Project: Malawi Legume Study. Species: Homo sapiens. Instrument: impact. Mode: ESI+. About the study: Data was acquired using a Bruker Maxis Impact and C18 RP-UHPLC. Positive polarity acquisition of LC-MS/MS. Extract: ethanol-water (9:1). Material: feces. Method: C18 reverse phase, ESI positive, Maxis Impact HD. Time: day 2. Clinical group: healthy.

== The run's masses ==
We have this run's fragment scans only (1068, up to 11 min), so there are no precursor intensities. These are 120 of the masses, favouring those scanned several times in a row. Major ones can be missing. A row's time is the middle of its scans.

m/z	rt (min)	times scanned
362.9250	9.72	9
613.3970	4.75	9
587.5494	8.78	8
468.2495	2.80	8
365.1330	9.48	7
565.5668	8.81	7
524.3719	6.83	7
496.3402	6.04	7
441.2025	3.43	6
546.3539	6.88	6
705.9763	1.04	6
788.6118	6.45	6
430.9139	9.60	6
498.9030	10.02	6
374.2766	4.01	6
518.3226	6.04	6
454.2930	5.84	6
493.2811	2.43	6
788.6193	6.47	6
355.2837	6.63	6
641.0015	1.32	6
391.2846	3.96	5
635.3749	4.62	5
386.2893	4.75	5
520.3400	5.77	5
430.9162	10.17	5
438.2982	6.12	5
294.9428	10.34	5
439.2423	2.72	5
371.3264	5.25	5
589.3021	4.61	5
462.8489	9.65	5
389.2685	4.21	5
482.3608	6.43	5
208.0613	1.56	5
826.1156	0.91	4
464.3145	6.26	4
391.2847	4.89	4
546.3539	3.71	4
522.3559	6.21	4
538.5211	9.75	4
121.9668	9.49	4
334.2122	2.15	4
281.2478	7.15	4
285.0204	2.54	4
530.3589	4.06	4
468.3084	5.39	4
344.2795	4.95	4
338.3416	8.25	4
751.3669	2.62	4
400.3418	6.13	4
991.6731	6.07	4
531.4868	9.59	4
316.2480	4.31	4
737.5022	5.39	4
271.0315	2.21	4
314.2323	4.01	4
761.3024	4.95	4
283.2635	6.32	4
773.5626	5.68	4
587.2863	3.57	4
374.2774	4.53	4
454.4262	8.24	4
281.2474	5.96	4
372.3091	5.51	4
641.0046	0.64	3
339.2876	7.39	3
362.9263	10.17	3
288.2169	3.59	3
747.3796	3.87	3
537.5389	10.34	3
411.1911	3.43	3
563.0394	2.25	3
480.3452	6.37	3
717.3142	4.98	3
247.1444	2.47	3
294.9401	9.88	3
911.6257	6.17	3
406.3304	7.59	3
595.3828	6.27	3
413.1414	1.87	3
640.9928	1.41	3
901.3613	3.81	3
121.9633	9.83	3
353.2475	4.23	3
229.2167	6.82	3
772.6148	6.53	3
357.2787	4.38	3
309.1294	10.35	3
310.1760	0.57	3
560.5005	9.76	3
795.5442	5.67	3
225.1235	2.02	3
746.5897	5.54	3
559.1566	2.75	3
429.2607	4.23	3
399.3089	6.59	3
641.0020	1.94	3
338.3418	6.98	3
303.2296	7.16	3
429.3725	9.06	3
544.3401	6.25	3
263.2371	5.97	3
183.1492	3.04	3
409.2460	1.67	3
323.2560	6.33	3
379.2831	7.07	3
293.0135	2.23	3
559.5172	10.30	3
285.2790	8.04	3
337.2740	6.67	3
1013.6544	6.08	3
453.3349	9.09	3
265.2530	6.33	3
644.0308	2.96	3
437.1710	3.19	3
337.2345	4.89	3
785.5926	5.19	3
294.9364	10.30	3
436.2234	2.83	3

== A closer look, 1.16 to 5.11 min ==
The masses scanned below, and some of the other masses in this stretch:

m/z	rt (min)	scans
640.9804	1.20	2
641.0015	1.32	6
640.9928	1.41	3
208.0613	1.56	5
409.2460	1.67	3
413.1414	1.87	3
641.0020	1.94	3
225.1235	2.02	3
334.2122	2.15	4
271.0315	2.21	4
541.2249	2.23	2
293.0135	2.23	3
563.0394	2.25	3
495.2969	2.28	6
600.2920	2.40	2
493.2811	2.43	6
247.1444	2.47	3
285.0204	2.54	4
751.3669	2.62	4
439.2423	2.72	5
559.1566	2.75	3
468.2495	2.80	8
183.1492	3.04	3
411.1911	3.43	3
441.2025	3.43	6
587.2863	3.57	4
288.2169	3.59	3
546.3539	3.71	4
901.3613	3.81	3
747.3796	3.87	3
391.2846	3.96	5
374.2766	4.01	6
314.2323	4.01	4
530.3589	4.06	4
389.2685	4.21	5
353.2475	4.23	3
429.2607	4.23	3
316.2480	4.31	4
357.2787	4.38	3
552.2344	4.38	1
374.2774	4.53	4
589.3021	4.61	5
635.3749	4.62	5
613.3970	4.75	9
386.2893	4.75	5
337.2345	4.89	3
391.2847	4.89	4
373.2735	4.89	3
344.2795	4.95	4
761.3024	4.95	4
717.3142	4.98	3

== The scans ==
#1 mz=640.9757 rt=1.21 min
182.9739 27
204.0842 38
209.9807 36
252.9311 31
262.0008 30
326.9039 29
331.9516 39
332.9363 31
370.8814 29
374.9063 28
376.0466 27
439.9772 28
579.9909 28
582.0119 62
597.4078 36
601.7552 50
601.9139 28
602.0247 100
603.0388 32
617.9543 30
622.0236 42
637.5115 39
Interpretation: Likely inorganic or metal-containing ion.

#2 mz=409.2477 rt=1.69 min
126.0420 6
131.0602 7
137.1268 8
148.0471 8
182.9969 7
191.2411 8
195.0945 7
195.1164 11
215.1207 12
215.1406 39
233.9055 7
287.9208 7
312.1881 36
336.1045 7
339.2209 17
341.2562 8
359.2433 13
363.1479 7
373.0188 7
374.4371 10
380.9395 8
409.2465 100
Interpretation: Best ion formula, uncertain: C25H33N2O3+. A better scan would help confirm this.

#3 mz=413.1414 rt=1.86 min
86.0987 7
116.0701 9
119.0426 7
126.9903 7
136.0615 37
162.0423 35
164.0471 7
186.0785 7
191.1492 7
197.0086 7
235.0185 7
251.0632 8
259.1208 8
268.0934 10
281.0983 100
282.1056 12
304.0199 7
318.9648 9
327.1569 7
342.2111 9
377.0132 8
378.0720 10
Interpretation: [M+H]+ of C15H20N6O8; best candidate, uncertain: N6-Threonylcarbamoyladenosine, CC(O)C(NC(=O)Nc1ncnc2c1ncn2C1OC(CO)C(O)C1O)C(=O)O. Class: Purine nucleosides.
Chance of each structure for C15H20N6O8 [M+H]+:
- N6-Threonylcarbamoyladenosine, CC(O)C(NC(=O)Nc1ncnc2c1ncn2C1OC(CO)C(O)C1O)C(=O)O (0.59)
- CC(O)C(NC(=O)Nc1ncnc2c1ncn2C1(O)COC(CO)C1O)C(=O)O (0.05)
- CC(O)C(NC(=O)Nc1ncnc2c1ncn2C1(CO)OCC(O)C1O)C(=O)O (0.04)
- other (0.32)
Annotated peaks:
- 282.1056 C7H16N5O7+
- 268.0934 C11H14N3O5+
- 259.1208 C13H15N4O2+
- 251.0632 C6H11N4O7+
- 197.0086 C8H5O6+
- 186.0785 C9H8N5+
- 162.0423 C8H6N2O2+•
- 116.0701 C5H10NO2+

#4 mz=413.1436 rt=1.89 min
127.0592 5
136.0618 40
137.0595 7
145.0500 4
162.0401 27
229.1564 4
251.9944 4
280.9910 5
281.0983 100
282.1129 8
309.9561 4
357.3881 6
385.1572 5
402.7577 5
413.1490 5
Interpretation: [M+H]+ of C15H20N6O8; a weak lead is N6-Threonylcarbamoyladenosine, CC(O)C(NC(=O)Nc1ncnc2c1ncn2C1OC(CO)C(O)C1O)C(=O)O or something close to it. Class: Purine nucleosides.
Chance of each structure for C15H20N6O8 [M+H]+:
- N6-Threonylcarbamoyladenosine, CC(O)C(NC(=O)Nc1ncnc2c1ncn2C1OC(CO)C(O)C1O)C(=O)O (0.45)
- other (0.55)
Annotated peaks:
- 162.0401 C5H8NO5+
- 145.0500 C6H9O4+
- 137.0595 C8H9O2+
- 136.0618 C5H6N5+

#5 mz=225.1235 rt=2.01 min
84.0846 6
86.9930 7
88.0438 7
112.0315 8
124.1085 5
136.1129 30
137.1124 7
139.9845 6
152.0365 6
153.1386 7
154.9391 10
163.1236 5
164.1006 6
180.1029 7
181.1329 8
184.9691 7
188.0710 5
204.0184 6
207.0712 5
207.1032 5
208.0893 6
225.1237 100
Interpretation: Best ion formula, uncertain: C11H17N2O3+.

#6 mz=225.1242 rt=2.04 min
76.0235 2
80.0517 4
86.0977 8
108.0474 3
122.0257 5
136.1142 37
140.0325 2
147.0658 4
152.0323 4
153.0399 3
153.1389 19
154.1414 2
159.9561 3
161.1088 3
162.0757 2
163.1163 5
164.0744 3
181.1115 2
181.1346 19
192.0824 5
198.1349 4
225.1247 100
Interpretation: Best ion formula, uncertain: C11H17N2O3+. A better scan would help confirm this.

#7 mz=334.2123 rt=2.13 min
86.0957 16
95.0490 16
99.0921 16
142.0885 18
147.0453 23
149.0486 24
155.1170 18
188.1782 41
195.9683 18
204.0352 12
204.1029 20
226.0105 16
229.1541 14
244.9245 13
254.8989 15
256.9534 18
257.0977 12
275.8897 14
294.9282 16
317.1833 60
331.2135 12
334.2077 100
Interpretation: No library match. Formula: undetermined. Low-mass fragments fit 99.0921 C5H11N2+, 86.0957 C5H12N+. Often a marker: 86.0957 (leucine or isoleucine immonium); isomers are possible.

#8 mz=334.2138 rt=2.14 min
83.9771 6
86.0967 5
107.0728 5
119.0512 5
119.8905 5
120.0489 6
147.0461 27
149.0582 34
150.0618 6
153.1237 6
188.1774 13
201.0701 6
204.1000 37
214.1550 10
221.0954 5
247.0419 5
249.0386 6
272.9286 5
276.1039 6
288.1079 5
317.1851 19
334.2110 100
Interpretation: Composition C18H28N3O3+; not identified further. A better scan would help confirm this.

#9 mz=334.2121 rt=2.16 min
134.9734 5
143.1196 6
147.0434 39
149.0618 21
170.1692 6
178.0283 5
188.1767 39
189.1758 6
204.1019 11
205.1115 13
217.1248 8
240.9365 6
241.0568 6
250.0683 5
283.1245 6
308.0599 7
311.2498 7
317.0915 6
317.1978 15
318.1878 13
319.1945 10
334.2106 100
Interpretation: Composition C18H28N3O3+; not identified further. A better scan would help confirm this.

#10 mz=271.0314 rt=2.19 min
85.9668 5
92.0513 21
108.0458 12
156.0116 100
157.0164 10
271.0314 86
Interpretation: [M+H]+ of C9H10N4O2S2; best candidate, uncertain: sulfamethizole, Cc1nnc(NS(=O)(=O)c2ccc(N)cc2)s1. Class: Benzene and substituted derivatives. A better scan would help confirm this.
Chance of each structure for C9H10N4O2S2 [M+H]+:
- sulfamethizole, Cc1nnc(NS(=O)(=O)c2ccc(N)cc2)s1 (0.52)
- other (0.48)
Annotated peaks:
- 271.0314 precursor
- 156.0116 C6H6NO2S+

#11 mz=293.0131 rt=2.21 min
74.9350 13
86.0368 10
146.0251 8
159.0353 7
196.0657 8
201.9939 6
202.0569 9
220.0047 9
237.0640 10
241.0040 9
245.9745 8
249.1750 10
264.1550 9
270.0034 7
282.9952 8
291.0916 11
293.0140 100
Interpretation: Comes out with scan 10, and the two masses fit one molecule, C9H10N4O2S2, as [M+H]+ there and [M+Na]+ here. That would make the ion C9H10N4NaO2S2+.

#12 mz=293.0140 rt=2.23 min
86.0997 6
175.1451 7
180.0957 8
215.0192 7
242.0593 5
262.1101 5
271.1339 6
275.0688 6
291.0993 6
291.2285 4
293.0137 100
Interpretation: Appears at about the same time as scan 10, and together they fit one molecule, C9H10N4O2S2, as [M+H]+ there and [M+Na]+ here. That would make the ion C9H10N4NaO2S2+.

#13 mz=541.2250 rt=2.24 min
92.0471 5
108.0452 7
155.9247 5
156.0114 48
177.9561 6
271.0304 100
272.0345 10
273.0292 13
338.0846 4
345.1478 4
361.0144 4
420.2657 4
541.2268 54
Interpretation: Best ion formula, uncertain: C24H38NaO12+. Another ion of the same compound would help confirm this.
Annotated peaks:
- 541.2268 precursor
- 271.0304 C7H11O11+

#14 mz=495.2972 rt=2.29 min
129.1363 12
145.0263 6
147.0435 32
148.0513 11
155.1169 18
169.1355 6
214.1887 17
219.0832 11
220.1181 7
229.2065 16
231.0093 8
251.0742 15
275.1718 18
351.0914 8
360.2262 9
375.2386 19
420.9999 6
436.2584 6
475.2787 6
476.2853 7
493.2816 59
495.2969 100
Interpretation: Composition C28H39N4O4+; not identified further. A better scan would help confirm this.

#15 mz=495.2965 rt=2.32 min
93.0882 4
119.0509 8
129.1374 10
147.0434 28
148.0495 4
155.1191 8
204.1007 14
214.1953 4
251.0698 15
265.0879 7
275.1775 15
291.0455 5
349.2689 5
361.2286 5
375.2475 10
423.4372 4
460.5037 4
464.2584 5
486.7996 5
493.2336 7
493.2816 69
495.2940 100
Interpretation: Composition C28H39N4O4+; not identified further. A better scan would help confirm this.

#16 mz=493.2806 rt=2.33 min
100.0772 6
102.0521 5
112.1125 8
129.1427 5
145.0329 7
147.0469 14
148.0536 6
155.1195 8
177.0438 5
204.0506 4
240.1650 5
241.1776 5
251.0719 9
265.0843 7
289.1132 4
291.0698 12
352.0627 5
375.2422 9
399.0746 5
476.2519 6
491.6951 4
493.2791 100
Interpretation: Best ion formula, uncertain: C28H37N4O4+. A better scan would help confirm this.

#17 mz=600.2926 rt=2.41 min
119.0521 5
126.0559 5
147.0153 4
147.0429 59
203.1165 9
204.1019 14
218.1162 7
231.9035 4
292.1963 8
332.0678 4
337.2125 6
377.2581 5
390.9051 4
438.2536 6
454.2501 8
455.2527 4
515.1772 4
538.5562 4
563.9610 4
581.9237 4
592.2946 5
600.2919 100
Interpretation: Best ion formula, uncertain: C31H42N3O9+. A better scan would help confirm this.
Annotated peaks:
- 600.2919 precursor
- 455.2527 C26H35N2O5+
- 454.2501 C29H32N3O2+
- 438.2536 C29H32N3O+
- 377.2581 C25H33N2O+
- 337.2125 C18H29N2O4+
- 204.1019 C12H14NO2+
- 147.0429 C7H5N3O+•
- 126.0559 C6H8NO2+

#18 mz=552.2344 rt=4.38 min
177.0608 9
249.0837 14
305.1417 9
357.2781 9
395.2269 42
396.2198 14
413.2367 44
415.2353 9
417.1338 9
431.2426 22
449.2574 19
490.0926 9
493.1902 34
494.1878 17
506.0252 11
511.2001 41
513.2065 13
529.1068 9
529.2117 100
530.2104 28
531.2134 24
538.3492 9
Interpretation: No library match. Formula: undetermined.

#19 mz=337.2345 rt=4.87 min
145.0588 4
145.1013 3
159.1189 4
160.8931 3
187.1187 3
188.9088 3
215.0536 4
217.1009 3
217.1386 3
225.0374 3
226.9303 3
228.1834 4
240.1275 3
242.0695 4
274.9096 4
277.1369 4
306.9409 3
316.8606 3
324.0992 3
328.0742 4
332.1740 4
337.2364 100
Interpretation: Composition C18H34NaO4+; not identified further. Another ion of the same compound would help confirm this.

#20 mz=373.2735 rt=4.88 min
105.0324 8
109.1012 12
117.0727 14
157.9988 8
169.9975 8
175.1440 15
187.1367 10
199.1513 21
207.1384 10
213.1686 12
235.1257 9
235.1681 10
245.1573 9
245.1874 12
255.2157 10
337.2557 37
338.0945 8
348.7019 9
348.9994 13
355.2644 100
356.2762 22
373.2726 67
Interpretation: Composition C24H37O3+; not identified further. May be an in-source fragment.

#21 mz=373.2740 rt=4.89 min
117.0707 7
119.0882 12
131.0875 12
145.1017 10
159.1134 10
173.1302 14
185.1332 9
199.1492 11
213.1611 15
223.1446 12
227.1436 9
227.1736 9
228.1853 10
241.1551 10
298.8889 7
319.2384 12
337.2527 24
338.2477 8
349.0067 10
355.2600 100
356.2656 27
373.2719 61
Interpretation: Composition C24H37O3+; not identified further. May be an in-source fragment.

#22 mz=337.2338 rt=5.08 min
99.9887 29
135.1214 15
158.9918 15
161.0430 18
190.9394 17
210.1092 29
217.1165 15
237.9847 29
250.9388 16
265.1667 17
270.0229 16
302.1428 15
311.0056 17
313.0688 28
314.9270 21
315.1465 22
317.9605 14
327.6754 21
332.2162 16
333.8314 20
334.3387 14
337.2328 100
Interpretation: Best ion formula, uncertain: C18H34NaO4+. Another ion of the same compound would help confirm this.

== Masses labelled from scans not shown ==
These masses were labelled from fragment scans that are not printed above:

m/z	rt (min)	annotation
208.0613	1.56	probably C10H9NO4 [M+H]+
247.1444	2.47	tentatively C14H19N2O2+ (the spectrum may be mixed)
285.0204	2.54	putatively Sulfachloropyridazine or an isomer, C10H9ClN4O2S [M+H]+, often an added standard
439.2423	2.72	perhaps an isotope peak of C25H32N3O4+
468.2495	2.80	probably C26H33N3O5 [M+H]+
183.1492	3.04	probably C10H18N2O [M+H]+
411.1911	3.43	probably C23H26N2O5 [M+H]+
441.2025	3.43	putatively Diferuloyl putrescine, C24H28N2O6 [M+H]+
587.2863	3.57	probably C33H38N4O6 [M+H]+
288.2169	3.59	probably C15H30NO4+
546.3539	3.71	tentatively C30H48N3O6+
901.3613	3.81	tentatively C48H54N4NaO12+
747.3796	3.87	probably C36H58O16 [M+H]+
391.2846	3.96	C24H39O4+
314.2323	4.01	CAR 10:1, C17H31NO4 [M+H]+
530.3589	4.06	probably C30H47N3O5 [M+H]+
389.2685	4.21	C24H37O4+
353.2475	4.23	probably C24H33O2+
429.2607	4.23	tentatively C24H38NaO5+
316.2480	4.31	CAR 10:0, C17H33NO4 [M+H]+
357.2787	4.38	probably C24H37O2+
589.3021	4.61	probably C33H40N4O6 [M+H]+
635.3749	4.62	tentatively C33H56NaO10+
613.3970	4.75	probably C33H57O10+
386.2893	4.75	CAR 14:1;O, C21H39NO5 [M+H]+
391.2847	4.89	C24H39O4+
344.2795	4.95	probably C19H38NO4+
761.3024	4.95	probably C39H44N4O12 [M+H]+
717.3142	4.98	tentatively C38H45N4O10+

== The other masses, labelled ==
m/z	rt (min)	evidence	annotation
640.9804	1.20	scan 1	probably an inorganic or metal-containing ion
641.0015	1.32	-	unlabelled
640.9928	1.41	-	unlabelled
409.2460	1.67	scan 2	tentatively C25H33N2O3+
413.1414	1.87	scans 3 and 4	tentatively N6-Threonylcarbamoyladenosine, C15H20N6O8 [M+H]+
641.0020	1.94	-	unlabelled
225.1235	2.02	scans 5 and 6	tentatively C11H17N2O3+
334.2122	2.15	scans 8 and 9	probably C18H28N3O3+
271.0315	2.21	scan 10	tentatively sulfamethizole, C9H10N4O2S2 [M+H]+, often an added standard
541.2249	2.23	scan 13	tentatively C24H38NaO12+
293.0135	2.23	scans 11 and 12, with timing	probably [M+Na]+ of the molecule that gives 271.0315 (tentatively sulfamethizole), often an added standard
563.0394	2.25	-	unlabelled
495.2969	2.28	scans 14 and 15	probably C28H39N4O4+
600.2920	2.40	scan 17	tentatively C31H42N3O9+
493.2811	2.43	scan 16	tentatively C28H37N4O4+
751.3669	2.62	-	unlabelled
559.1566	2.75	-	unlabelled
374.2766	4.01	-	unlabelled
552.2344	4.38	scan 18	unlabelled
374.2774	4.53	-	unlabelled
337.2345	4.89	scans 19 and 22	probably C18H34NaO4+
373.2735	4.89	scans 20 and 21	probably C24H37O3+

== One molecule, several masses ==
- At 2.21 min, 2 masses probably come from one molecule, tentatively sulfamethizole (C9H10N4O2S2), often an added standard: 271.0315 [M+H]+ and 293.0135 [M+Na]+.